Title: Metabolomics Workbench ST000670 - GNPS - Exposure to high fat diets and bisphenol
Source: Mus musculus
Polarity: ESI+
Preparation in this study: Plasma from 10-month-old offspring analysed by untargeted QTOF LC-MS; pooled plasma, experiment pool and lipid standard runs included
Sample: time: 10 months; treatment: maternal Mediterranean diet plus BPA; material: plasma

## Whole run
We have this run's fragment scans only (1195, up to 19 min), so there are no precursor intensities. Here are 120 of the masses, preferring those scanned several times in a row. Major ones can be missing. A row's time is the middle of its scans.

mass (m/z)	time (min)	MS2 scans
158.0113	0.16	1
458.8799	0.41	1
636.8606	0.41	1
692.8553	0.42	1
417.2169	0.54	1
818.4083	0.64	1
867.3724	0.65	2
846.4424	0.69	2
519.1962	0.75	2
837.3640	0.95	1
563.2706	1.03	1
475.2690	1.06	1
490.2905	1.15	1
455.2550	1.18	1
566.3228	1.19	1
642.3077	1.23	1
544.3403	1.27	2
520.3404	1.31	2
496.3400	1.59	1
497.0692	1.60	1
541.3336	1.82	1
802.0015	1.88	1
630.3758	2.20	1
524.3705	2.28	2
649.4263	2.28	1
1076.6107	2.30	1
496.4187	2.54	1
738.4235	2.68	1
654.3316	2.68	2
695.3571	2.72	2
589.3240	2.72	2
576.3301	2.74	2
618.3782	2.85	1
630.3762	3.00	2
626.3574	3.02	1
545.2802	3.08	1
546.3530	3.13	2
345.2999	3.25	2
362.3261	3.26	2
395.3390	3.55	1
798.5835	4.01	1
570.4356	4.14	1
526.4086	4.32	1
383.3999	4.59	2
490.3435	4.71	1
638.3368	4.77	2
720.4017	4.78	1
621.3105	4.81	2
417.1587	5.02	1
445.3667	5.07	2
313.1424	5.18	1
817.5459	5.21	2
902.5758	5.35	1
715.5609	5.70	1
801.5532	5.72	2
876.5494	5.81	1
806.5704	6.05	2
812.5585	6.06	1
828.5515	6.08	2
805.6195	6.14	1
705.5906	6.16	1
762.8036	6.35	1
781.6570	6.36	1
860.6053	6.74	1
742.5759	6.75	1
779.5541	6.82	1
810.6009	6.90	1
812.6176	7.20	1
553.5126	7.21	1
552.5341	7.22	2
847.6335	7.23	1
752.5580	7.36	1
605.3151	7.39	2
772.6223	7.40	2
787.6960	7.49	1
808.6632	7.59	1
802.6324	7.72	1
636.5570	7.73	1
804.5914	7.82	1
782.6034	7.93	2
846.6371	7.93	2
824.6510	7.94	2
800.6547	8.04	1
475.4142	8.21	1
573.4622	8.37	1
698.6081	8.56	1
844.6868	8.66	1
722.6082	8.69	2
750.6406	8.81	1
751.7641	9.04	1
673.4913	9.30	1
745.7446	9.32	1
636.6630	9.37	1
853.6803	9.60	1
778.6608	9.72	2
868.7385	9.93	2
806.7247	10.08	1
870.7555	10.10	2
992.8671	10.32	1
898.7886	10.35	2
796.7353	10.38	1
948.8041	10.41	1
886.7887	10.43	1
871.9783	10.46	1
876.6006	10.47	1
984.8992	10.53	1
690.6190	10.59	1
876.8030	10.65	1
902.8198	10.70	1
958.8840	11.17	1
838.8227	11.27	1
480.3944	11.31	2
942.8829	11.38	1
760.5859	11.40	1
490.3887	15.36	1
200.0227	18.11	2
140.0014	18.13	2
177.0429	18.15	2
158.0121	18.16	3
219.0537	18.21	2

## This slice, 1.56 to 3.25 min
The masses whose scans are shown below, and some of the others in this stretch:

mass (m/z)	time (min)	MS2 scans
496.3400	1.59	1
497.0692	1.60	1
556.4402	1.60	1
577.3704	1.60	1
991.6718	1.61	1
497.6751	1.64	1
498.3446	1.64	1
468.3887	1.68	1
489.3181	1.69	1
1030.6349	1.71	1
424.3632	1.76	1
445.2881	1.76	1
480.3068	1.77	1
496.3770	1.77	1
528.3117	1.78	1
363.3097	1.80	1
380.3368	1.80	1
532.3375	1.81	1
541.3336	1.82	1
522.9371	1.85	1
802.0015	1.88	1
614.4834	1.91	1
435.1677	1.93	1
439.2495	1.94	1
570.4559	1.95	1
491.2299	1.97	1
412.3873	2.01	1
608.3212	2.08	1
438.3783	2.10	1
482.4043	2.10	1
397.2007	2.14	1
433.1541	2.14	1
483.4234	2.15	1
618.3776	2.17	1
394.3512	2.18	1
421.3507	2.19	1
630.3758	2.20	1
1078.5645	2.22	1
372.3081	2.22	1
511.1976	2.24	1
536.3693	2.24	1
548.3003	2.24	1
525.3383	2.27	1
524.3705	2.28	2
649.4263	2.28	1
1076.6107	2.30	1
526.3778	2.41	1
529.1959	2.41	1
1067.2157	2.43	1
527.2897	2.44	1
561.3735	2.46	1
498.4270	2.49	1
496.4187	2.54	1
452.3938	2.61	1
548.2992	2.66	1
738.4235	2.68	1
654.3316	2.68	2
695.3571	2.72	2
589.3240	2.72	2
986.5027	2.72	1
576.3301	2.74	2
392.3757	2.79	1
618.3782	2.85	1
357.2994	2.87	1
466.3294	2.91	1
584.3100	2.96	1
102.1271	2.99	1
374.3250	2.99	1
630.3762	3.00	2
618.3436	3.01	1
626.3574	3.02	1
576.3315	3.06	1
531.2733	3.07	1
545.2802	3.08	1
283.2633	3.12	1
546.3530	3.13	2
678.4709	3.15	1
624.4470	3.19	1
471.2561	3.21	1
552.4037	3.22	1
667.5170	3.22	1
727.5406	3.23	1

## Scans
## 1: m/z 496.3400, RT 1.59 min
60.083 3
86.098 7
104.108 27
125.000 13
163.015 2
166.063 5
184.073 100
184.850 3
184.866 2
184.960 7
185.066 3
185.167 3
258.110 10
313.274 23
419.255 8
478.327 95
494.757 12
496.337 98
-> Level 3: LPC 16:0 | C24H50NO7P | [M+H]+.
Assigned peaks: 104.108 C5H14NO+; 125.000 C2H6O4P+; 166.063 C5H13NO3P+; 184.073 C5H15NO4P+; 258.110 C8H21NO6P+; 313.274 C19H37O3+ (loss of C5H14NO4P); 419.255 C21H40O6P+; 478.327 C24H49NO6P+ (loss of H2O); 496.337 C24H51NO7P+ (precursor)

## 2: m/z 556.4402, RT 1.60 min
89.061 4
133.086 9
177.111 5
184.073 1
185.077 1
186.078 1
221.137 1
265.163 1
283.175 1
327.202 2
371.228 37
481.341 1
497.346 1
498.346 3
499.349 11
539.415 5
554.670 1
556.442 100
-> Tentatively Octaethylene glycol monododecyl ether, CCCCCCCCCCCCOCCOCCOCCOCCOCCOCCOCCOCCO or a related isomer (C28H58O9, [M+NH4]+). Likely class: Organooxygen compounds.
Assigned peaks: 89.061 C4H9O2+; 133.086 C6H13O3+; 177.111 C8H17O4+; 327.202 C14H31O8+; 371.228 C16H35O9+ (loss of C12H27N); 539.415 C28H59O9+ (loss of NH3); 556.442 C28H62NO9+ (precursor)

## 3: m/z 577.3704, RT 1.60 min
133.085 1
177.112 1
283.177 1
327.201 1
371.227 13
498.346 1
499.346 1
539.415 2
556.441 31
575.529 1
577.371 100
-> Comes out with scan 2, and together they fit one molecule, C28H58O9, as [M+NH4]+ there and [M+K]+ here. That would make the ion C28H58KO9+.

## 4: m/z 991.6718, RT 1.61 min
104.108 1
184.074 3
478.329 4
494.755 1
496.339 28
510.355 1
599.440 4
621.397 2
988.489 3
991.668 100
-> Elutes with scan 1, and the two masses fit one molecule, C24H50NO7P, as [M+H]+ there and [2M+H]+ here. The ion is then C48H101N2O14P2+.
Assigned peaks: 184.074 C5H15NO4P+; 496.339 C24H51NO7P+; 510.355 C25H53NO7P+; 991.668 C48H101N2O14P2+ (precursor)

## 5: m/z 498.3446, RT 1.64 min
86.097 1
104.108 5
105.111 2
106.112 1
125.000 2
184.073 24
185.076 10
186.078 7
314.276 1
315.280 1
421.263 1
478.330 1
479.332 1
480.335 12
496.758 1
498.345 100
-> Precursor loses H2O to 480.335. Low-mass fragments fit 104.108 C5H14NO+. Commonly read as 104.108 (choline), though other structures fit. No confident formula. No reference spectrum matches.

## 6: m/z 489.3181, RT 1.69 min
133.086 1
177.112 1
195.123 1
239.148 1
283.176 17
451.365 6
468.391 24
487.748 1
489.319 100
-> Composition C24H50KO7+; not identified further. Another ion of the same compound would help confirm this.

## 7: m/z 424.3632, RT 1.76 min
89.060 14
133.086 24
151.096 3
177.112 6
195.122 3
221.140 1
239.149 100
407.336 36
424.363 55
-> Likely Laureth-5, CCCCCCCCCCCCOCCOCCOCCOCCOCCO or a close isomer (C22H46O6, [M+NH4]+). Likely class: Organooxygen compounds.
Assigned peaks: 239.149 C10H23O6+ (loss of C12H27N); 407.336 C22H47O6+ (loss of NH3); 424.363 C22H50NO6+ (precursor)

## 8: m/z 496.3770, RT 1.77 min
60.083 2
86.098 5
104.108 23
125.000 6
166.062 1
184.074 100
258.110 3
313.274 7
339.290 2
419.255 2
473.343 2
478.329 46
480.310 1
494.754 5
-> Likely formula C25H54NO6P ([M+H]+, ion C25H55NO6P+). Likely class: Glycerophospholipids.
Assigned peaks: 104.108 C5H14NO+; 125.000 C2H6O4P+; 184.074 C5H15NO4P+; 313.274 C19H37O3+

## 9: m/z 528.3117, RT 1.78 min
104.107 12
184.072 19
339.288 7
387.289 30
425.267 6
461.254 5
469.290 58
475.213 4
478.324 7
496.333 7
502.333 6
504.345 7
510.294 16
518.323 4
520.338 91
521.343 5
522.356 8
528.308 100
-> Best ion formula, uncertain: C27H47NO7P+. A better scan would help confirm this.

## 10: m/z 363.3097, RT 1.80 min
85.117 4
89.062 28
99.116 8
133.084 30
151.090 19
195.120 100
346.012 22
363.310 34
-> Composition C20H43O5+; not identified further. A better scan would help confirm this. Much of the strong signal is not assigned to this ion.

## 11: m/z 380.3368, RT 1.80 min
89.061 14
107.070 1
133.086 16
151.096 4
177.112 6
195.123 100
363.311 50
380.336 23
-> Likely 3,6,9,12-Tetraoxatetracosan-1-ol, CCCCCCCCCCCCOCCOCCOCCOCCO or a close isomer (C20H42O5, [M+NH4]+). Likely class: Organooxygen compounds.
Assigned peaks: 151.096 C6H15O4+; 195.123 C8H19O5+ (loss of C12H27N); 363.311 C20H43O5+ (loss of NH3); 380.336 C20H46NO5+ (precursor)

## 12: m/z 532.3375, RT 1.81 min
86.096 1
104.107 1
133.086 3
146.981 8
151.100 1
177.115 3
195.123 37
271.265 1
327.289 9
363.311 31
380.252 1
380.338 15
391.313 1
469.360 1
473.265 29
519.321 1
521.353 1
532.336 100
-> Best ion formula, uncertain: C25H52NNaO7P+.

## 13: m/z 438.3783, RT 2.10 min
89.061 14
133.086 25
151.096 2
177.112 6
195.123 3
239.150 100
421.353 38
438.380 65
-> Likely formula C23H48O6 ([M+NH4]+, ion C23H52NO6+). Likely class: Organooxygen compounds.
Ranked candidates for C23H48O6 [M+NH4]+: 2-[2-[2-[2-(2-tridecoxyethoxy)ethoxy]ethoxy]ethoxy]ethanol, CCCCCCCCCCCCCOCCOCCOCCOCCOCCO 20%; CCCCCCCCCCCC(C)OCCOCCOCCOCCOCCO (in silico) 8%; CC(C)CC(C)CCCC(C)CCOCCOCCOCCOCCOCCO 3%; not listed 69%
Assigned peaks: 239.150 C10H23O6+ (loss of C13H29N); 421.353 C23H49O6+ (loss of NH3); 438.380 C23H52NO6+ (precursor)

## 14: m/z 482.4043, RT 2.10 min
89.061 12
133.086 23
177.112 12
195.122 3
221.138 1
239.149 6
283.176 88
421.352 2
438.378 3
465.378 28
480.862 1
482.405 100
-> Likely formula C25H52O7 ([M+NH4]+, ion C25H56NO7+). Likely class: Organooxygen compounds.
Ranked candidates for C25H52O7 [M+NH4]+: CCCCCCCCCCCCCOCCOCCOCCOCCOCCOCCO 22%; CCCCCCCCCCCC(C)OCCOCCOCCOCCOCCOCCO (in silico) 10%; not listed 68%
Assigned peaks: 239.149 C10H23O6+; 283.176 C12H27O7+ (loss of C13H29N); 465.378 C25H53O7+ (loss of NH3); 482.405 C25H56NO7+ (precursor)

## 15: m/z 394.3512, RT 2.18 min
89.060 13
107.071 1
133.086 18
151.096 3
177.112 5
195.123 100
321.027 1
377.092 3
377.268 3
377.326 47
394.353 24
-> Likely formula C21H44O5 ([M+NH4]+, ion C21H48NO5+). Likely class: Organooxygen compounds.
Ranked candidates for C21H44O5 [M+NH4]+: 2-[2-[2-(2-tridecoxyethoxy)ethoxy]ethoxy]ethanol, CCCCCCCCCCCCCOCCOCCOCCOCCO 26%; 2-[2-[2-[2-(11-methyldodecoxy)ethoxy]ethoxy]ethoxy]ethanol, CC(C)CCCCCCCCCCOCCOCCOCCOCCO 3%; not listed 71%
Assigned peaks: 195.123 C8H19O5+ (loss of C13H29N); 377.326 C21H45O5+ (loss of NH3); 394.353 C21H48NO5+ (precursor)

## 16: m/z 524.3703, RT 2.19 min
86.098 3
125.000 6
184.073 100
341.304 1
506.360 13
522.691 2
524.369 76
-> Composition C26H55NO7P+; not identified further. Likely class: Glycerophospholipids.
Assigned peaks: 125.000 C2H6O4P+; 184.073 C5H15NO4P+; 506.360 C26H53NO6P+ (loss of H2O); 524.369 C26H55NO7P+ (precursor)

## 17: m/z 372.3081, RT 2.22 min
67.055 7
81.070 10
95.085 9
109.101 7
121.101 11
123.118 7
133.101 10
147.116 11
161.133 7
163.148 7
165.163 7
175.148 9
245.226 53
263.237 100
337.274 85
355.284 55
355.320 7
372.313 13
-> Lipid MG 18:2 (C21H38O4, [M+NH4]+); chains and positions are not fixed.
Assigned peaks: 67.055 C5H7+; 81.070 C6H9+; 95.085 C7H11+; 109.101 C8H13+; 121.101 C9H13+; 123.118 C9H15+; 133.101 C10H13+; 147.116 C11H15+; 161.133 C12H17+; 163.148 C12H19+; 165.163 C12H21+; 175.148 C13H19+; 245.226 C18H29+; 263.237 C18H31O+; 337.274 C21H37O3+ (loss of H2O + NH3); 355.284 C21H39O4+ (loss of NH3); 372.313 C21H42NO4+ (precursor)

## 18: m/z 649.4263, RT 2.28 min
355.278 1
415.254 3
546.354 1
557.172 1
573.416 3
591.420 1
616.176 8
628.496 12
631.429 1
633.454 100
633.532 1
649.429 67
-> Best ion formula, uncertain: C32H66KO10+. Another ion of the same compound would help confirm this. Much of the strong signal is not assigned to this ion.

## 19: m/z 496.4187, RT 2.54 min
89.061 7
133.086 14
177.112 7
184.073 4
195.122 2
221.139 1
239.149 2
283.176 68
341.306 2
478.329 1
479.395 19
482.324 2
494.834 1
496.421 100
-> Likely formula C26H54O7 ([M+NH4]+, ion C26H58NO7+). Likely class: Organooxygen compounds.
Assigned peaks: 283.176 C12H27O7+; 479.395 C26H55O7+ (loss of NH3); 496.421 C26H58NO7+ (precursor)

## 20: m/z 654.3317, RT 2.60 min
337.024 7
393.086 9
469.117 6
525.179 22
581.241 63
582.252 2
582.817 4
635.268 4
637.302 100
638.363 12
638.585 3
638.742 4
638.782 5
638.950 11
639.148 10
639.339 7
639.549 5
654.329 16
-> [M+NH4]+ of C33H50O8P2; best candidate, uncertain: CC(C)(C)c1ccc(OP2(=O)OCC3(CO2)COP(=O)(Oc2ccc(C(C)(C)C)cc2C(C)(C)C)OC3)c(C(C)(C)C)c1.
Ranked candidates for C33H50O8P2 [M+NH4]+: CC(C)(C)c1ccc(OP2(=O)OCC3(CO2)COP(=O)(Oc2ccc(C(C)(C)C)cc2C(C)(C)C)OC3)c(C(C)(C)C)c1 61%; not listed 39%
Assigned peaks: 393.086 C15H23O8P2+; 469.117 C21H27O8P2+ (loss of C12H27N); 525.179 C25H35O8P2+ (loss of C8H19N); 581.241 C29H43O8P2+ (loss of C4H11N); 637.302 C33H51O8P2+ (loss of NH3); 654.329 C33H54NO8P2+ (precursor)

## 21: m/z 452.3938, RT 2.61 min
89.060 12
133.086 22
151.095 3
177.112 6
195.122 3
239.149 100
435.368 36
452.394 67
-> Likely formula C24H50O6 ([M+NH4]+, ion C24H54NO6+). Likely class: Organooxygen compounds.
Ranked candidates for C24H50O6 [M+NH4]+: CCCCCCCCCCCCCCOCCOCCOCCOCCOCCO 43%; CCCCCCCCCCCCC(C)OCCOCCOCCOCCOCCO (in silico) 5%; not listed 52%
Assigned peaks: 239.149 C10H23O6+; 435.368 C24H51O6+ (loss of NH3); 452.394 C24H54NO6+ (precursor)

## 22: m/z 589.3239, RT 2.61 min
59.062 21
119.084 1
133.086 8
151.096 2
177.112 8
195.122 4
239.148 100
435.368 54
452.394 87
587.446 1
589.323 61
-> Best ion formula, uncertain: C35H45N2O6+. Another ion of the same compound would help confirm this. Much of the strong signal is not assigned to this ion.

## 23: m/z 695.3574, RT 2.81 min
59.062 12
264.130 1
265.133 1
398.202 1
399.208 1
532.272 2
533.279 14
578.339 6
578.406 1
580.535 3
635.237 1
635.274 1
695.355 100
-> Best ion formula, uncertain: C35H57N2O8P2+. Another ion of the same compound would help confirm this.

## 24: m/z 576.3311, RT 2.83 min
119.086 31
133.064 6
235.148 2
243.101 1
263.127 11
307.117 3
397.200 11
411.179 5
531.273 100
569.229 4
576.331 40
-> Precursor loses C2H7N to 531.273. Low-mass fragments fit 119.086 C9H11+. Tentative formulas, best first: C28H51NO9P+ 0.34; C35H46NO6+ 0.13. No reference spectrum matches.

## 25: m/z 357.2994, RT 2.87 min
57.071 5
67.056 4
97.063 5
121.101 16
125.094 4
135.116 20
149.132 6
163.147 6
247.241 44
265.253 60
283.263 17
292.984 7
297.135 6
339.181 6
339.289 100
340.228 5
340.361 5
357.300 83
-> [M+H]+ of C21H40O4. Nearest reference: MG 18:1; the fit is partial. Compound class: monoacylglycerol.
Assigned peaks: 57.071 C4H9+; 121.101 C9H13+; 135.116 C10H15+; 149.132 C11H17+; 163.147 C12H19+; 247.241 C18H31+; 265.253 C18H33O+ (loss of C3H8O3); 283.263 C18H35O2+ (loss of C3H6O2); 339.289 C21H39O3+ (loss of H2O); 357.300 C21H41O4+ (precursor)

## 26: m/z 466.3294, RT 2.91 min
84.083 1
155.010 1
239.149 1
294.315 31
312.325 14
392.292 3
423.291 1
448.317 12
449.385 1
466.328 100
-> Likely formula C23H48NO6P ([M+H]+, ion C23H49NO6P+). Likely class: Glycerophospholipids.
Assigned peaks: 155.010 C3H8O5P+; 294.315 C20H40N+ (loss of C3H9O6P); 312.325 C20H42NO+ (loss of C3H7O5P); 392.292 C20H43NO4P+ (loss of C3H6O2); 448.317 C23H47NO5P+ (loss of H2O); 466.328 C23H49NO6P+ (precursor)

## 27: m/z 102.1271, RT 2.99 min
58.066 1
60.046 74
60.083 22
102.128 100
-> Best ion formula, uncertain: C6H16N+.

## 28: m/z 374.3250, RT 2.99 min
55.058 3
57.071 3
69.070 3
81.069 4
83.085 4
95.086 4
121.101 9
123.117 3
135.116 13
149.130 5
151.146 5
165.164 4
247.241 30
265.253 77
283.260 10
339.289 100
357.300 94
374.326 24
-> Lipid MG 18:1 (C21H40O4, [M+NH4]+); chains and positions are not fixed.
Assigned peaks: 83.085 C6H11+; 121.101 C9H13+; 165.164 C12H21+; 247.241 C18H31+; 265.253 C18H33O+; 339.289 C21H39O3+ (loss of H2O + NH3); 357.300 C21H41O4+ (loss of NH3); 374.326 C21H44NO4+ (precursor)

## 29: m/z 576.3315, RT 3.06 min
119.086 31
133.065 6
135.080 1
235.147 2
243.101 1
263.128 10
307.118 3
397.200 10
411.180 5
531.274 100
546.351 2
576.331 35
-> Precursor loses C2H7N to 531.274. Low-mass fragments fit 119.086 C9H11+. Tentative formulas, best first: C28H51NO9P+ 0.23; C35H46NO6+ 0.20. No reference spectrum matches.

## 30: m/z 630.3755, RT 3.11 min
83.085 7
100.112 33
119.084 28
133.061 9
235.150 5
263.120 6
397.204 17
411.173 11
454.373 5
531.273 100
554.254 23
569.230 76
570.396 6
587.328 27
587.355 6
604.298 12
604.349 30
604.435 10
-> Low-mass fragments fit 100.112 C6H14N+, 83.085 C6H11+. No confident formula. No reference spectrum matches.

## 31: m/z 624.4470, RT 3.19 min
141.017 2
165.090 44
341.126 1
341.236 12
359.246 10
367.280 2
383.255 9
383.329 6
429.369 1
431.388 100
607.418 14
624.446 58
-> Likely formula C35H58O8 ([M+NH4]+, ion C35H62NO8+). Likely class: Prenol lipids.
Ranked candidates for C35H58O8 [M+NH4]+: Cc1c(C)c2c(c(C)c1OC1OC(C(=O)O)C(O)C(O)C1O)CCC(C)(CCCC(C)CCCC(C)CCCC(C)C)O2 (in silico) 23%; not listed 77%
Assigned peaks: 165.090 C10H13O2+; 341.236 C22H31NO2+•; 383.329 C27H43O+; 431.388 C29H51O2+ (loss of C6H11NO6); 607.418 C35H59O8+ (loss of NH3); 624.446 C35H62NO8+ (precursor)

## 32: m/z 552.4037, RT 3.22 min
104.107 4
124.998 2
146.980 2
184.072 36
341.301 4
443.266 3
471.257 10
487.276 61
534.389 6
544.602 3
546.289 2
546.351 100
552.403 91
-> Lipid: LPC 20:0 (C28H58NO7P, [M+H]+). Branching and the place of the chain on the backbone are not determined.
Assigned peaks: 534.389 C28H57NO6P+ (loss of H2O); 552.403 C28H59NO7P+ (precursor)

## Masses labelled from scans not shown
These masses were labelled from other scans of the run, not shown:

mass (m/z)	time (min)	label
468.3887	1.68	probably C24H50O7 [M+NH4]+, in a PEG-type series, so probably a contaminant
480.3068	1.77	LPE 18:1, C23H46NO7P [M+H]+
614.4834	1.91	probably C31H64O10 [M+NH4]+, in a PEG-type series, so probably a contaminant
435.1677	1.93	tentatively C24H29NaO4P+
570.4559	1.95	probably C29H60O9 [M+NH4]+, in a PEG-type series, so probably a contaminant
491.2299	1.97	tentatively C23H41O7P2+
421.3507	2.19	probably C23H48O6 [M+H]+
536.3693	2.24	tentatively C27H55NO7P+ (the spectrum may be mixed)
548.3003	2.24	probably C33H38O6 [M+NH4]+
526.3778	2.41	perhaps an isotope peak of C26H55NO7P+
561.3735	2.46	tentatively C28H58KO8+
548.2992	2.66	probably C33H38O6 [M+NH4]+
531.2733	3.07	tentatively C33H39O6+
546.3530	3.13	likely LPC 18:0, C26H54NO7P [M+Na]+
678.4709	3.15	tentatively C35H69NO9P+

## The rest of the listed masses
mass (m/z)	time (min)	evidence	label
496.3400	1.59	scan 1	LPC 16:0, C24H50NO7P [M+H]+
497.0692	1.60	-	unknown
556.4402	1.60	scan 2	tentatively Octaethylene glycol monododecyl ether or an isomer, C28H58O9 [M+NH4]+, usually a lab contaminant
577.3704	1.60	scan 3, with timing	probably [M+K]+ of the molecule that gives 556.4402 (tentatively Octaethylene glycol monododecyl ether or an isomer), usually a lab contaminant
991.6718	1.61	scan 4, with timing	probably [2M+H]+ of the molecule that gives 496.3400 (LPC 16:0)
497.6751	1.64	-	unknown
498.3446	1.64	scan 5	unknown
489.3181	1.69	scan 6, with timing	probably [M+K]+ of the molecule that gives 468.3887 (C24H50O7), in a PEG-type series, so probably a contaminant
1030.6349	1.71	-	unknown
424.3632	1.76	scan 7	likely Laureth-5 or an isomer, C22H46O6 [M+NH4]+, usually a lab contaminant
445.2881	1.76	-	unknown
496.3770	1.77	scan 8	probably C25H54NO6P [M+H]+
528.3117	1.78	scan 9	tentatively C27H47NO7P+
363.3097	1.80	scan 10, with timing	probably [M+H]+ of the molecule that gives 380.3368 (likely 3,6,9,12-Tetraoxatetracosan-1-ol or an isomer), usually a lab contaminant
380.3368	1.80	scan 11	likely 3,6,9,12-Tetraoxatetracosan-1-ol or an isomer, C20H42O5 [M+NH4]+, usually a lab contaminant
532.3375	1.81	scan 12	tentatively C25H52NNaO7P+
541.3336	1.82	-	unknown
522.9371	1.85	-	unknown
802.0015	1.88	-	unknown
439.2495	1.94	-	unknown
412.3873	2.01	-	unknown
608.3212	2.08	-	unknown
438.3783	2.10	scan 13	probably C23H48O6 [M+NH4]+, in a PEG-type series, so probably a contaminant
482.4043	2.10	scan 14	probably C25H52O7 [M+NH4]+, in a PEG-type series, so probably a contaminant
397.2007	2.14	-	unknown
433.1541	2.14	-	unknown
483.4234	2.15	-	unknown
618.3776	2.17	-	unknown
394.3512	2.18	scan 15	probably C21H44O5 [M+NH4]+, in a PEG-type series, so probably a contaminant
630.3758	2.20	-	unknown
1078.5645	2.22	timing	probably [2M+NH4]+ of the molecule that gives 548.3003 (C33H38O6)
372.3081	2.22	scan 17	MG 18:2, C21H38O4 [M+NH4]+
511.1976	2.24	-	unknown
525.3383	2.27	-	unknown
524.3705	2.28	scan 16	C26H55NO7P+
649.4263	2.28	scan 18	tentatively C32H66KO10+ (the spectrum may be mixed)
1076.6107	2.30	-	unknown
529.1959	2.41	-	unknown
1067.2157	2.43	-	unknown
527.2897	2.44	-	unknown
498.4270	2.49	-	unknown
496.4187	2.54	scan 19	probably C26H54O7 [M+NH4]+, in a PEG-type series, so probably a contaminant
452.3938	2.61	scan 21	probably C24H50O6 [M+NH4]+, in a PEG-type series, so probably a contaminant
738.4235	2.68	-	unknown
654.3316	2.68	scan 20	tentatively CC(C)(C)c1ccc(OP2(=O)OCC3(CO2)COP(=O)(Oc2ccc(C(C)(C)C)cc2C(C)(C)C)OC3)c(C(C)(C)C)c1, C33H50O8P2 [M+NH4]+, usually a lab contaminant
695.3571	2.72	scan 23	tentatively C35H57N2O8P2+
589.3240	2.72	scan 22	tentatively C35H45N2O6+ (the spectrum may be mixed)
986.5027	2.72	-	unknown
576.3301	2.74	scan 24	unknown
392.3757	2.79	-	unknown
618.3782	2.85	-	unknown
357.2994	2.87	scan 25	tentatively MG 18:1 or an isomer, C21H40O4 [M+H]+
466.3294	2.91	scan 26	probably C23H48NO6P [M+H]+
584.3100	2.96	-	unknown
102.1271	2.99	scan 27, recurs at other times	tentatively C6H16N+ (perhaps background, or a peak's tail)
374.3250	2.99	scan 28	MG 18:1, C21H40O4 [M+NH4]+
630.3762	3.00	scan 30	unknown
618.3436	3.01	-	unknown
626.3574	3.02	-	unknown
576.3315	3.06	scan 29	unknown
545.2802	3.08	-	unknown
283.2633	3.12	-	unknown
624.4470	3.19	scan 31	probably C35H58O8 [M+NH4]+
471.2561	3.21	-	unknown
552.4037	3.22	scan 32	LPC 20:0, C28H58NO7P [M+H]+
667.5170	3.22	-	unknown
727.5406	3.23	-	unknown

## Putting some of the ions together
- At 1.59 min, 2 masses probably come from one molecule, LPC 16:0 (C24H50NO7P): 496.3400 [M+H]+ and 991.6718 [2M+H]+.
- At 1.60 min, 2 masses probably come from one molecule, tentatively Octaethylene glycol monododecyl ether or an isomer (C28H58O9), usually a lab contaminant: 556.4402 [M+NH4]+ and 577.3704 [M+K]+.
- At 1.68 min, 2 masses probably come from one molecule, C24H50O7, in a PEG-type series, so probably a contaminant: 468.3887 [M+NH4]+ and 489.3181 [M+K]+.
- At 1.80 min, 2 masses probably come from one molecule, likely 3,6,9,12-Tetraoxatetracosan-1-ol or an isomer (C20H42O5), usually a lab contaminant: 380.3368 [M+NH4]+ and 363.3097 [M+H]+.
- At 2.24 min, 2 masses probably come from one molecule, C33H38O6: 548.3003 [M+NH4]+ and 1078.5645 [2M+NH4]+.